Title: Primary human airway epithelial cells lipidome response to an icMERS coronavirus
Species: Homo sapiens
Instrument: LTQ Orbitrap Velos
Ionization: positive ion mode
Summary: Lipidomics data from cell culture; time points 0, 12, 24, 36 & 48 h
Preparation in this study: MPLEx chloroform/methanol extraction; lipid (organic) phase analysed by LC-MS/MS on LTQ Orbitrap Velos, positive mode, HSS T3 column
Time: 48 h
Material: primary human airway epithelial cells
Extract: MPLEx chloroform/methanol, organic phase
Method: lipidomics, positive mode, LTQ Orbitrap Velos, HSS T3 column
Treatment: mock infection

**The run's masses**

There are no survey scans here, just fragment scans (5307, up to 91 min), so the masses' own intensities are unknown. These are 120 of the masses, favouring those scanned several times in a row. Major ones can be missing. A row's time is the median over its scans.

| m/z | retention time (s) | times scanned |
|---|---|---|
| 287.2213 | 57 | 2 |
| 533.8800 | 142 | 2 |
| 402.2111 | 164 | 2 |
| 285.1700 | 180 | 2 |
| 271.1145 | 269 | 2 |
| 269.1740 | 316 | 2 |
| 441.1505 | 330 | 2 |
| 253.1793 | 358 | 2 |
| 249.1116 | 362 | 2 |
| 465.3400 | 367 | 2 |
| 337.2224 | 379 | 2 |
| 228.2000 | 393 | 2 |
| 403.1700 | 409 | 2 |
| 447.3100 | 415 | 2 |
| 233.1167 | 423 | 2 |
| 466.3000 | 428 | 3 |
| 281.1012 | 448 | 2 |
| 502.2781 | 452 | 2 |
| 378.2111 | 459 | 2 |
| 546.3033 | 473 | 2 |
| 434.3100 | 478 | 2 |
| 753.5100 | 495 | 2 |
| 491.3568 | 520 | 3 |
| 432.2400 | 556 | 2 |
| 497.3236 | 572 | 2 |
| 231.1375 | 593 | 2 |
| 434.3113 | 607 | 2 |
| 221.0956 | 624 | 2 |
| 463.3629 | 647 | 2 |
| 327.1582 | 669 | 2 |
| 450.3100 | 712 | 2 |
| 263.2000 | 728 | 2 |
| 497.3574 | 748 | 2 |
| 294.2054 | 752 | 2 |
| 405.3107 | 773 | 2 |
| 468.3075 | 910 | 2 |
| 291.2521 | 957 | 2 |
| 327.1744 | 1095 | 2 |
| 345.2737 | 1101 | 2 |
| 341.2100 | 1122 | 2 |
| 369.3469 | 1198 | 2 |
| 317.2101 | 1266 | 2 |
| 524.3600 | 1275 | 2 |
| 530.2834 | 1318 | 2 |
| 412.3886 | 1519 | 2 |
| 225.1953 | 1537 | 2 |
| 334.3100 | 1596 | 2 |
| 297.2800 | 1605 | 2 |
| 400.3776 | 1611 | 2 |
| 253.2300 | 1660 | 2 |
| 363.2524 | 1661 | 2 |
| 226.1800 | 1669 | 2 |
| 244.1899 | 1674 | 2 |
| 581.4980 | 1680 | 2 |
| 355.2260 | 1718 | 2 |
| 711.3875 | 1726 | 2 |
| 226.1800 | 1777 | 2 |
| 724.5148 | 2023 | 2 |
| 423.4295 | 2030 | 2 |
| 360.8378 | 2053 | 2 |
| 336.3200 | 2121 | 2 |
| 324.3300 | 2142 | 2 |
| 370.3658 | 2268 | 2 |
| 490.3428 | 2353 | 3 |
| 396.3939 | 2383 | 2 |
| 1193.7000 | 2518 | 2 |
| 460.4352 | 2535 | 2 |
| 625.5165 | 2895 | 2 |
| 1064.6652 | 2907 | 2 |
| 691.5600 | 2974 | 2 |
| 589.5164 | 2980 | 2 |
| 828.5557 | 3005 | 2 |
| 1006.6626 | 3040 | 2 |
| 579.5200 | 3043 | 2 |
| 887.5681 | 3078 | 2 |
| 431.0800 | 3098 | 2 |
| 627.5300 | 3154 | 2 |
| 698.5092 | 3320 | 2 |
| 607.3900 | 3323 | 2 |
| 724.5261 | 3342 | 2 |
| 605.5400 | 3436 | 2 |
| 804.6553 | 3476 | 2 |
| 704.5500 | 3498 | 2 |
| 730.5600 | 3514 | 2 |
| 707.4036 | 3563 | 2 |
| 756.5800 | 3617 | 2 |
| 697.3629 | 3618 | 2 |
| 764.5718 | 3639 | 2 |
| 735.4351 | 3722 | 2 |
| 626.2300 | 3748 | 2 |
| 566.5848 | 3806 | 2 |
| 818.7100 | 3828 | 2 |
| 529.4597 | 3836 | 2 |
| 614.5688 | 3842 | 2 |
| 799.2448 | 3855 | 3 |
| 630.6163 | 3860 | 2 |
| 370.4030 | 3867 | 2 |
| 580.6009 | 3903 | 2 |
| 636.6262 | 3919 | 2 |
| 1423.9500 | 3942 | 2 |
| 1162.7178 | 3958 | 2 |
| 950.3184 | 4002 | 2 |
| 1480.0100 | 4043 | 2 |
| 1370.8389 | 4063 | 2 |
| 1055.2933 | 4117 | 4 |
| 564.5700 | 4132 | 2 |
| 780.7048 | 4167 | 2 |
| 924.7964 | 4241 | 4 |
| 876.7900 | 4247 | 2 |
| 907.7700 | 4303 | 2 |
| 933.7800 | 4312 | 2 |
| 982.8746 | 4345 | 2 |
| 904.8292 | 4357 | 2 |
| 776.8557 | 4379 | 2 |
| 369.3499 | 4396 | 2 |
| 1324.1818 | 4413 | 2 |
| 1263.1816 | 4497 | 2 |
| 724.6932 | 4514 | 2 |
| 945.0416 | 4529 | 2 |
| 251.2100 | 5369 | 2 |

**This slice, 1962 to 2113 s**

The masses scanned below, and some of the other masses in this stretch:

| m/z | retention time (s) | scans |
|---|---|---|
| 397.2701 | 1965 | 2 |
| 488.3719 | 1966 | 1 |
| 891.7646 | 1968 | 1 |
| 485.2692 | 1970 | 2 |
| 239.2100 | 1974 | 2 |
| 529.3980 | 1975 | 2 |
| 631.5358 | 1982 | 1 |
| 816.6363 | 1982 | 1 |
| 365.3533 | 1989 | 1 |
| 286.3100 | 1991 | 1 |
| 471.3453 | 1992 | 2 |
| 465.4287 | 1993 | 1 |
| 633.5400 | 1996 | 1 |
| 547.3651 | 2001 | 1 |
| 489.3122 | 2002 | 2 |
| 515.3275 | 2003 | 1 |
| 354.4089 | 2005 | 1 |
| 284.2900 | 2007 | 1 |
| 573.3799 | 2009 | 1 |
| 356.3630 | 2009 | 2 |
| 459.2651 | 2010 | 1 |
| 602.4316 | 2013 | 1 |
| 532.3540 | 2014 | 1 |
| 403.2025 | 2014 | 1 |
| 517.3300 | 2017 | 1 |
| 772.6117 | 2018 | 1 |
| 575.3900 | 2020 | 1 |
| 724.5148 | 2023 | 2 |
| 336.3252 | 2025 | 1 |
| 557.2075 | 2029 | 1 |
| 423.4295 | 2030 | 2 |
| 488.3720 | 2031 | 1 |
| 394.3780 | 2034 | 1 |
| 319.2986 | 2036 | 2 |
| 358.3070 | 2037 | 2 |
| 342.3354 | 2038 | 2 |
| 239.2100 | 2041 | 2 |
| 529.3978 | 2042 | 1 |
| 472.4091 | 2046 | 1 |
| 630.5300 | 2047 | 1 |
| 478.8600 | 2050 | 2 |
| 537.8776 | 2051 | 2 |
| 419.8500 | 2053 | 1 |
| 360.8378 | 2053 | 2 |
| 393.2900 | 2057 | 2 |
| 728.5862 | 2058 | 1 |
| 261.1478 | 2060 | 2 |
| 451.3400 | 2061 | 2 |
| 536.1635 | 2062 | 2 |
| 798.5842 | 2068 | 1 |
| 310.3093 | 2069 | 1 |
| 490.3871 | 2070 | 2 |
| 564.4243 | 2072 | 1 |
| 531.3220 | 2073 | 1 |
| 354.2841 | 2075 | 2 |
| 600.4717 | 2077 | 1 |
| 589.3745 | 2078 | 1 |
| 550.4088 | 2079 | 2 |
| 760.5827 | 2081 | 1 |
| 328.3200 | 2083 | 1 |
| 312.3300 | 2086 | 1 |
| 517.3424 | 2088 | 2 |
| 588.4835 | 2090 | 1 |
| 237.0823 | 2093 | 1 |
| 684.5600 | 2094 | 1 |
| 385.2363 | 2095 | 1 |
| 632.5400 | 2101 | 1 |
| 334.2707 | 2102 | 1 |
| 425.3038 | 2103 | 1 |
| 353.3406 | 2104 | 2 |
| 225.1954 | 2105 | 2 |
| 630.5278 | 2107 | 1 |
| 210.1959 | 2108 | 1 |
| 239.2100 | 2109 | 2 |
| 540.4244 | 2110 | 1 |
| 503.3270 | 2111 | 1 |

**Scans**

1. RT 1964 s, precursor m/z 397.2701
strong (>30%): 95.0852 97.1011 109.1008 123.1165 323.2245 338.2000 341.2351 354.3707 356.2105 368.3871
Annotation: Fragments with one fitting formula: 123.1165 C9H15+, 109.1008 C8H13+, 97.1011 C7H13+, 95.0852 C7H11+. No confident formula. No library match.

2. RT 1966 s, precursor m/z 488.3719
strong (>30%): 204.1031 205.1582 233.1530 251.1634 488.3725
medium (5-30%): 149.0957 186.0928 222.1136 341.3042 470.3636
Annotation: Composition C30H50NO4+; not identified further. Confidence 0.99.
Peak formulas, by exact mass: 149.0957: C10H13O+ | 205.1582: C14H21O+ | 233.1530: C15H21O2+ | 251.1634: C15H23O3+ | 341.3042: C21H41O3+ | 470.3636: C30H48NO3+ (H2O lost) | 488.3725: C30H50NO4+ (precursor)

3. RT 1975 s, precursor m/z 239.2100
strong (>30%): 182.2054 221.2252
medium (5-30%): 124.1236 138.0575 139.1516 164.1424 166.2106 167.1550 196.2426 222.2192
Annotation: Composition C14H27N2O+; not identified further. A better scan would help confirm this. Some main peaks are unassigned, so the spectrum may be mixed.

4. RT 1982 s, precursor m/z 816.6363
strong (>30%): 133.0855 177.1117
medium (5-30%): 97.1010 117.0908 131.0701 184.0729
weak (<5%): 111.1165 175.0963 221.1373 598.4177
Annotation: C42H90NO13+; most likely C42H86O13 as [M+NH4]+. No structure assigned. Confidence 0.92. Class: Organooxygen compounds.
Structure candidates for C42H86O13 [M+NH4]+, most likely first: CCCCCCCCCCCCCCCCCCOCCOCCOCCOCCOCCOCCOCCOCCOCCOCCOCCOCCO 0.49 | not listed 0.51
Peak formulas, by exact mass: 97.1010: C7H13+ | 111.1165: C8H15+ | 117.0908: C6H13O2+ | 131.0701: C6H11O3+ | 133.0855: C6H13O3+ | 177.1117: C8H17O4+

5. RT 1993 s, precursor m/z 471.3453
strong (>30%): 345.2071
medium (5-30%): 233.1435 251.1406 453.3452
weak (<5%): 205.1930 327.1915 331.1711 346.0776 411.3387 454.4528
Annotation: C30H47O4+; most likely C30H46O4 as [M+H]+. No structure assigned. A better scan would help confirm this. Confidence 0.75.
Peak formulas, by exact mass: 345.2071: C21H29O4+

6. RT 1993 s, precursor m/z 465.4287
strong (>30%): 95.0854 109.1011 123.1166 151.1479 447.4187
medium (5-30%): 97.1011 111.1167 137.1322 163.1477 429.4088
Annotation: Composition C30H57O3+; not identified further. Confidence 0.97.
Peak formulas, by exact mass: 95.0854: C7H11+ | 97.1011: C7H13+ | 109.1011: C8H13+ | 111.1167: C8H15+ | 123.1166: C9H15+ | 137.1322: C10H17+ | 151.1479: C11H19+ | 163.1477: C12H19+ | 429.4088: C30H53O+ (2 H2O lost) | 447.4187: C30H55O2+ (H2O lost)

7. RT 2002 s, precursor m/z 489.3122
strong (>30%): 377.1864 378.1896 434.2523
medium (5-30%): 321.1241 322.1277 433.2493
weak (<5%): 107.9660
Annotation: Ion formula probably C29H46O4P+. A better scan would help confirm this. Some main peaks are unassigned, so the spectrum may be mixed.

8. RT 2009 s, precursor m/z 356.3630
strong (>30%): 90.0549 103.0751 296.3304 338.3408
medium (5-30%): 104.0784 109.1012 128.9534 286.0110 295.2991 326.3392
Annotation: Fragments with one fitting formula: 109.1012 C8H13+, 90.0549 C3H8NO2+. No confident formula. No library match.

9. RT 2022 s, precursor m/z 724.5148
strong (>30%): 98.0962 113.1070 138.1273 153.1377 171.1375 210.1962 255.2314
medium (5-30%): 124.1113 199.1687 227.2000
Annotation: Fragments with one fitting formula: 153.1377 C9H17N2+, 138.1273 C9H16N+, 124.1113 C8H14N+, 113.1070 C6H13N2+, 98.0962 C6H12N+. No confident formula. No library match.

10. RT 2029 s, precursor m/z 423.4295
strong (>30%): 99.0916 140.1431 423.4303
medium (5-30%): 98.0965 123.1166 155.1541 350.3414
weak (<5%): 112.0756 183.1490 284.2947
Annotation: [M+H]+ of C27H54N2O; a weak lead is N-(2,2,6,6-tetramethylpiperidin-4-yl)octadecanamide, CCCCCCCCCCCCCCCCCC(=O)NC1CC(C)(C)NC(C)(C)C1 or something close to it. Confidence 0.65.
Peak formulas, by exact mass: 98.0965: C6H12N+ | 99.0916: C5H11N2+ | 112.0756: C6H10NO+ | 123.1166: C9H15+ | 140.1431: C9H18N+ | 155.1541: C9H19N2+ | 183.1490: C10H19N2O+ | 284.2947: C18H38NO+ | 350.3414: C23H44NO+ (C4H11N lost) | 423.4303: C27H55N2O+ (precursor)

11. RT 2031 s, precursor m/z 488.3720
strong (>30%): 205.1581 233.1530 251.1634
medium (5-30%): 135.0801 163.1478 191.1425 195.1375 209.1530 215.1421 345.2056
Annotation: Composition C30H50NO4+; not identified further. Confidence 0.99.
Peak formulas, by exact mass: 135.0801: C9H11O+ | 163.1478: C12H19+ | 191.1425: C13H19O+ | 195.1375: C12H19O2+ | 205.1581: C14H21O+ | 209.1530: C13H21O2+ | 215.1421: C15H19O+ | 233.1530: C15H21O2+ | 251.1634: C15H23O3+ | 345.2056: C21H29O4+

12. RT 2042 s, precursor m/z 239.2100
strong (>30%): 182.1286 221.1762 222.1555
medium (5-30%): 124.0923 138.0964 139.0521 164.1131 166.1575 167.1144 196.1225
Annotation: Composition C14H27N2O+; not identified further. A better scan would help confirm this. Some main peaks are unassigned, so the spectrum may be mixed.

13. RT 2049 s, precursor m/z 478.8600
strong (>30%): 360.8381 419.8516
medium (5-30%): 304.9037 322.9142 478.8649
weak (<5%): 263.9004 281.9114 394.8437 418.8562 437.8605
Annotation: Reads as inorganic or metal-containing ion. Confidence 0.80.

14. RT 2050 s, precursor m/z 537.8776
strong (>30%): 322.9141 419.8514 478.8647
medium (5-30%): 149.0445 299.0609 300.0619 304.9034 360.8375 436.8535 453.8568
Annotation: Reads as inorganic or metal-containing ion. Confidence 0.80.

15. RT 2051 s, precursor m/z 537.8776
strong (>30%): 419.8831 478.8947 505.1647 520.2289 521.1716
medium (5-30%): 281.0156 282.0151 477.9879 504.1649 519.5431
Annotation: Reads as inorganic or metal-containing ion. A better scan would help confirm this. Confidence 0.78.

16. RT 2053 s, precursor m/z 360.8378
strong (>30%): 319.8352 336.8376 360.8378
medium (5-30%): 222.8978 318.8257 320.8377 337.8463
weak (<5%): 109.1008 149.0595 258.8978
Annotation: Reads as inorganic or metal-containing ion. Confidence 0.80.

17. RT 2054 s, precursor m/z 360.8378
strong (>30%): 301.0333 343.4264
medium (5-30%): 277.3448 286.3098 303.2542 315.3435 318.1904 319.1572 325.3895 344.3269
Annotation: Reads as inorganic or metal-containing ion. A better scan would help confirm this. Confidence 0.78.

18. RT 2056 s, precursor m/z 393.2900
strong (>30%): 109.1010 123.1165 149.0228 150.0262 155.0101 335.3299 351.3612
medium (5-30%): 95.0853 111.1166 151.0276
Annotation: Fragments with one fitting formula: 123.1165 C9H15+, 111.1166 C8H15+, 109.1010 C8H13+, 95.0853 C7H11+. No confident formula. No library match.

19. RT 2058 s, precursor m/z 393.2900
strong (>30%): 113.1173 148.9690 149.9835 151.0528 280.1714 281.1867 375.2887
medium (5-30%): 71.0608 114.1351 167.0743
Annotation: Fragments with one fitting formula: 71.0608 C3H7N2+. No confident formula. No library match.

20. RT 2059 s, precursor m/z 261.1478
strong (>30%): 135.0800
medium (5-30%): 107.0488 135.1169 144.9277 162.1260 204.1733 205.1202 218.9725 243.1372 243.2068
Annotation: Ion formula probably C16H21O3+. Confidence 0.52.
Peak formulas, by exact mass: 107.0488: C7H7O+ | 135.0800: C9H11O+ | 135.1169: C10H15+ | 243.1372: C16H19O2+ (H2O lost)

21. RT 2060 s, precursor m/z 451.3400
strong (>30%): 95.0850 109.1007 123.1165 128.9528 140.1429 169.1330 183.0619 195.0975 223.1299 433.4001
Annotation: Fragments with one fitting formula: 140.1429 C9H18N+, 123.1165 C9H15+, 109.1007 C8H13+, 95.0850 C7H11+. No confident formula. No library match.

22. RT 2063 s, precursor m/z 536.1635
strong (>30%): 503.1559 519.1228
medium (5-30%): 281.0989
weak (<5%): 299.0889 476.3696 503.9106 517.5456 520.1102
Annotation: Reads as siloxane background ion. A better scan would help confirm this. Confidence 0.93.

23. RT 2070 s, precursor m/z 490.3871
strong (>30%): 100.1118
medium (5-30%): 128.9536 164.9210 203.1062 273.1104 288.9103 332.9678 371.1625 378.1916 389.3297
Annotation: C30H52NO4+; most likely C30H51NO4 as [M+H]+. No structure assigned. Confidence 0.82. Class: Steroids and steroid derivatives.
Structure candidates for C30H51NO4 [M+H]+, most likely first: CC(CCC(=O)NC1CCCCC1)C1CCC2C3C(O)CC4CC(O)CCC4(C)C3CC(O)C12C 0.11 | not listed 0.89
Peak formulas, by exact mass: 100.1118: C6H14N+ | 203.1062: C13H15O2+

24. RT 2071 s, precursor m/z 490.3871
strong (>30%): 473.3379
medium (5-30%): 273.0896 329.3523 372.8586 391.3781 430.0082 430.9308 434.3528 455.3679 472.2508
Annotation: Ion formula probably C30H52NO4+. Some main peaks are unassigned, so the spectrum may be mixed.

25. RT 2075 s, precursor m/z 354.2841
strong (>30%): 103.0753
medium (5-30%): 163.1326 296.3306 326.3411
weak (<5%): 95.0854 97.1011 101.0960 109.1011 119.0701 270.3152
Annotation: Ion formula probably C17H40NO6+. Confidence 0.68. Class: Organooxygen compounds.
Structure candidates for C17H36O6 [M+NH4]+, most likely first: CCCCOCCOCCOCOCCOCCOCCCC 0.30 | not listed 0.70
Peak formulas, by exact mass: 103.0753: C5H11O2+ | 119.0701: C5H11O3+ | 163.1326: C8H19O3+

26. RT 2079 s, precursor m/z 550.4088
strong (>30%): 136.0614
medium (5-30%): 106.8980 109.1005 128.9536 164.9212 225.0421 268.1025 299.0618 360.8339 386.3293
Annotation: Fragments with one fitting formula: 109.1005 C8H13+. No confident formula. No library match.

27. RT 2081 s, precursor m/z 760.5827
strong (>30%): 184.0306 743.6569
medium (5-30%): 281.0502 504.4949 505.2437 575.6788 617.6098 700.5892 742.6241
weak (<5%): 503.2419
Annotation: Composition C42H83NO8P+; not identified further. Confidence 0.98. Class: Glycerophospholipids.

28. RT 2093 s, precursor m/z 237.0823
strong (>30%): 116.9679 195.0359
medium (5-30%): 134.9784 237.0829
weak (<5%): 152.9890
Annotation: Reads as inorganic or metal-containing ion. Confidence 0.93.

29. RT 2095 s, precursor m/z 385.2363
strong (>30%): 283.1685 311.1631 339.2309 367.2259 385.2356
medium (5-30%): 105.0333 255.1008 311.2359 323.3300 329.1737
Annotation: Composition C24H33O4+; not identified further. Confidence 1.00.
Peak formulas, by exact mass: 105.0333: C7H5O+ | 255.1008: C16H15O3+ | 283.1685: C19H23O2+ | 311.1631: C20H23O3+ (C4H10O lost) | 311.2359: C22H31O+ (C2H2O3 lost) | 329.1737: C20H25O4+ (C4H8 lost) | 339.2309: C23H31O2+ (CH2O2 lost) | 367.2259: C24H31O3+ (H2O lost) | 385.2356: C24H33O4+ (precursor)

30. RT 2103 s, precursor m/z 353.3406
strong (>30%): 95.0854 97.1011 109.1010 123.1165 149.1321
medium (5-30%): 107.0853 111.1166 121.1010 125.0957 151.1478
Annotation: C23H45O2+; most likely C23H44O2 as [M+H]+. No structure assigned. Confidence 0.90.
Peak formulas, by exact mass: 95.0854: C7H11+ | 97.1011: C7H13+ | 107.0853: C8H11+ | 109.1010: C8H13+ | 111.1166: C8H15+ | 121.1010: C9H13+ | 123.1165: C9H15+ | 125.0957: C8H13O+ | 149.1321: C11H17+ | 151.1478: C11H19+

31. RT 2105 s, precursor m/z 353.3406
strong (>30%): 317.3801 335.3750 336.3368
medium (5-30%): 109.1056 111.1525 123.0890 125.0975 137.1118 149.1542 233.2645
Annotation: Composition C23H45O2+; not identified further. A better scan would help confirm this. Some main peaks are unassigned, so the spectrum may be mixed.

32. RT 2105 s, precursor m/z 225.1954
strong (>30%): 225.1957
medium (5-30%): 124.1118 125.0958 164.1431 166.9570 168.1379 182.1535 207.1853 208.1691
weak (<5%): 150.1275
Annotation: C13H25N2O+; most likely C13H24N2O as [M+H]+. No structure assigned. Confidence 0.78.
Peak formulas, by exact mass: 124.1118: C8H14N+ | 125.0958: C8H13O+ | 150.1275: C10H16N+ (C3H9NO lost) | 164.1431: C11H18N+ (C2H7NO lost) | 168.1379: C10H18NO+ (C3H7N lost) | 182.1535: C11H20NO+ (C2H5N lost) | 207.1853: C13H23N2+ (H2O lost) | 208.1691: C13H22NO+ (NH3 lost) | 225.1957: C13H25N2O+ (precursor)

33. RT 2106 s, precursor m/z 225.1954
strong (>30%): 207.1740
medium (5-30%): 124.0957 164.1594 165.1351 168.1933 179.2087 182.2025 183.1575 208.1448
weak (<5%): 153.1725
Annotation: Composition C13H25N2O+; not identified further. A better scan would help confirm this. Some main peaks are unassigned, so the spectrum may be mixed.

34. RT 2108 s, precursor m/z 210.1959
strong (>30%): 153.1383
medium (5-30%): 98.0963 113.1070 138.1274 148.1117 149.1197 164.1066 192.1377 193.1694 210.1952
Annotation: C12H24N3+; most likely C12H23N3 as [M+H]+. No structure assigned. Confidence 0.85.
Peak formulas, by exact mass: 98.0963: C6H12N+ | 113.1070: C6H13N2+ (C6H11N lost) | 138.1274: C9H16N+ (C3H8N2 lost) | 153.1383: C9H17N2+ (C3H7N lost) | 193.1694: C12H21N2+ (NH3 lost) | 210.1952: C12H24N3+ (precursor)

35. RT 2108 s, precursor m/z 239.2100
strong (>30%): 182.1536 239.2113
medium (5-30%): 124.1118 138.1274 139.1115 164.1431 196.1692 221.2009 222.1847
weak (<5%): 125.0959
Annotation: C14H27N2O+; most likely C14H26N2O as [M+H]+. No structure assigned. Confidence 0.72.
Peak formulas, by exact mass: 124.1118: C8H14N+ | 125.0959: C8H13O+ | 138.1274: C9H16N+ | 139.1115: C9H15O+ | 164.1431: C11H18N+ (C3H9NO lost) | 182.1536: C11H20NO+ (C3H7N lost) | 196.1692: C12H22NO+ (C2H5N lost) | 221.2009: C14H25N2+ (H2O lost) | 222.1847: C14H24NO+ (NH3 lost) | 239.2113: C14H27N2O+ (precursor)

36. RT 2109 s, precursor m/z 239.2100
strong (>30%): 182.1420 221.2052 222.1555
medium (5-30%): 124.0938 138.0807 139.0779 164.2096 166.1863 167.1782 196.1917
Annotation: Composition C14H27N2O+; not identified further. A better scan would help confirm this. Some main peaks are unassigned, so the spectrum may be mixed.

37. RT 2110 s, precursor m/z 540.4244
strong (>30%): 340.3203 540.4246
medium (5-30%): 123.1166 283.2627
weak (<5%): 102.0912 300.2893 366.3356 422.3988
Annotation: Composition C31H58NO6+; not identified further. Confidence 0.99. Class: Fatty Acyls.
Peak formulas, by exact mass: 123.1166: C9H15+ | 283.2627: C18H35O2+ | 300.2893: C18H38NO2+ | 340.3203: C21H42NO2+ | 366.3356: C23H44NO2+ | 540.4246: C31H58NO6+ (precursor)

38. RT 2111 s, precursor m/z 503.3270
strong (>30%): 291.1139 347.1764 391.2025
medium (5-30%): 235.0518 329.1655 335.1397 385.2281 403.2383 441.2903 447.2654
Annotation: C30H48O4P+; most likely C30H47O4P as [M+H]+. No structure assigned. Confidence 0.95. Class: Benzene and substituted derivatives.
Structure candidates for C30H47O4P [M+H]+, most likely first: bis(2,4-ditert-butylphenyl) 2-hydroxyethyl phosphite, CC(C)(C)c1ccc(OP(OCCO)Oc2ccc(C(C)(C)C)cc2C(C)(C)C)c(C(C)(C)C)c1 0.42 | not listed 0.58
Peak formulas, by exact mass: 235.0518: C12H12O3P+ | 291.1139: C16H20O3P+ | 335.1397: C18H24O4P+ | 347.1764: C20H28O3P+ | 391.2025: C22H32O4P+ | 403.2383: C24H36O3P+ | 447.2654: C26H40O4P+ (C4H8 lost)

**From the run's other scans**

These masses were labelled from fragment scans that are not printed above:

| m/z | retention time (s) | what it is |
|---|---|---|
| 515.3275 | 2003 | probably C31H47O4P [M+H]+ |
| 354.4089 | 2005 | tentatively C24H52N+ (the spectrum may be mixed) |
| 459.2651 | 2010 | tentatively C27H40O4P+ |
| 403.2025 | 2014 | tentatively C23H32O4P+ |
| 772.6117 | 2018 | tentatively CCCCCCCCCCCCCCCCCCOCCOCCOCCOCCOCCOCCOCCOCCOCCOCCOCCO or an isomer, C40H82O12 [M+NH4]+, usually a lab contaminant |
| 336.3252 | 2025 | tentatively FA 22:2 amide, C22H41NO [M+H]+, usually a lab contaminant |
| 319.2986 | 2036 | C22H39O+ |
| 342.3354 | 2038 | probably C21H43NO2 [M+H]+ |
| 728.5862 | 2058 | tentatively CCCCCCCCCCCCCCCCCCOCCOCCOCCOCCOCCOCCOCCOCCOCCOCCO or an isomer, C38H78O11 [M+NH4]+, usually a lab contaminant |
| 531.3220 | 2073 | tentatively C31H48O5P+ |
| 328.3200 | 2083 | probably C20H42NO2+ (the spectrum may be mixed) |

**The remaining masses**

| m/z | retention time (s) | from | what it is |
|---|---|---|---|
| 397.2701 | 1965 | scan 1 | unlabelled |
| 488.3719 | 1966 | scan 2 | C30H50NO4+ |
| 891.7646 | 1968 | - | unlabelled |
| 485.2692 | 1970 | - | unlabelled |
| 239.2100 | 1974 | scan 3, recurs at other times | probably C14H27N2O+ (the spectrum may be mixed) (perhaps background, or a peak's tail) |
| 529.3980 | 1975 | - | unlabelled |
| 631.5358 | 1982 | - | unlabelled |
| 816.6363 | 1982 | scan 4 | probably C42H86O13 [M+NH4]+ |
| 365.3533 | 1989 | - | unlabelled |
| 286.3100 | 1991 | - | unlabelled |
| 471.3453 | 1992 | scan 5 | probably C30H46O4 [M+H]+ |
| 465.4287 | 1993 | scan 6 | C30H57O3+ |
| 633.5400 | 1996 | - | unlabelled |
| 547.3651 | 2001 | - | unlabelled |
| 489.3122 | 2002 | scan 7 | tentatively C29H46O4P+ (the spectrum may be mixed) |
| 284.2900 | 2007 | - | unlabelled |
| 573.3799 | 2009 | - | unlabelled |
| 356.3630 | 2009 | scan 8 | unlabelled |
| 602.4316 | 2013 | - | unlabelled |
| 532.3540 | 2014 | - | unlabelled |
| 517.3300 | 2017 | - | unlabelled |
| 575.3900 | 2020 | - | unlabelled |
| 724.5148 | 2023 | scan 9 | unlabelled |
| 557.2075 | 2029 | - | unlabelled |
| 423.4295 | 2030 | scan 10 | tentatively N-(2,2,6,6-tetramethylpiperidin-4-yl)octadecanamide or an isomer, C27H54N2O [M+H]+, usually a lab contaminant |
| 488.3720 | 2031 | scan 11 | C30H50NO4+ |
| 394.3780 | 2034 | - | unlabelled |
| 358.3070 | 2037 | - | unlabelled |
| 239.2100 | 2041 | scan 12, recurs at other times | probably C14H27N2O+ (the spectrum may be mixed) (perhaps background, or a peak's tail) |
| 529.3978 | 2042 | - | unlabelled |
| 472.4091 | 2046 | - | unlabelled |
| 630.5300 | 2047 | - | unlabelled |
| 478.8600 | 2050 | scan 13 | probably an inorganic or metal-containing ion |
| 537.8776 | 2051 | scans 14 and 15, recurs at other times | probably an inorganic or metal-containing ion (perhaps background, or a peak's tail) |
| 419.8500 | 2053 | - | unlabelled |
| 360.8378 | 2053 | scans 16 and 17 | probably an inorganic or metal-containing ion |
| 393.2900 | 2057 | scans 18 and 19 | unlabelled |
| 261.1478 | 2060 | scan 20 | tentatively C16H21O3+ |
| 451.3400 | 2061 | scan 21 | unlabelled |
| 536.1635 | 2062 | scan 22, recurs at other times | probably a siloxane background ion (perhaps background, or a peak's tail) |
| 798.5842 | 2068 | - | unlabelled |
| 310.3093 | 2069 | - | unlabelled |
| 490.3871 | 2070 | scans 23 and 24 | probably C30H51NO4 [M+H]+ |
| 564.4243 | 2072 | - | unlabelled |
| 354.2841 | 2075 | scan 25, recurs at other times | tentatively C17H40NO6+ (perhaps background, or a peak's tail) |
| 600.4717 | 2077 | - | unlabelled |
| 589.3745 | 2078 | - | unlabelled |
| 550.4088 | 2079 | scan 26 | unlabelled |
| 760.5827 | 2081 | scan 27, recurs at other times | C42H83NO8P+ (perhaps background, or a peak's tail) |
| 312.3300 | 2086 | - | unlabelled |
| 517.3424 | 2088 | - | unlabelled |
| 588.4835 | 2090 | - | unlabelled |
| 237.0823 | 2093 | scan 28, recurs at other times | probably an inorganic or metal-containing ion (perhaps background, or a peak's tail) |
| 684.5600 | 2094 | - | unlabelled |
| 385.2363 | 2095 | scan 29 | C24H33O4+ |
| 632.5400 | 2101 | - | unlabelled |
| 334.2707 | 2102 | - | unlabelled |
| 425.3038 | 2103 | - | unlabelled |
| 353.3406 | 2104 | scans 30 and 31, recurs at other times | probably C23H44O2 [M+H]+ (perhaps background, or a peak's tail) |
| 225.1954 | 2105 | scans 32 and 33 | probably C13H24N2O [M+H]+ |
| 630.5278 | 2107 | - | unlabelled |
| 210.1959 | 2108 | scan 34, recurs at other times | probably C12H23N3 [M+H]+ (perhaps background, or a peak's tail) |
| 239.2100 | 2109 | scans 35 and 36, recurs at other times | probably C14H26N2O [M+H]+ (perhaps background, or a peak's tail) |
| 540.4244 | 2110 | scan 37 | C31H58NO6+ |
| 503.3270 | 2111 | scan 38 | probably C30H47O4P [M+H]+ |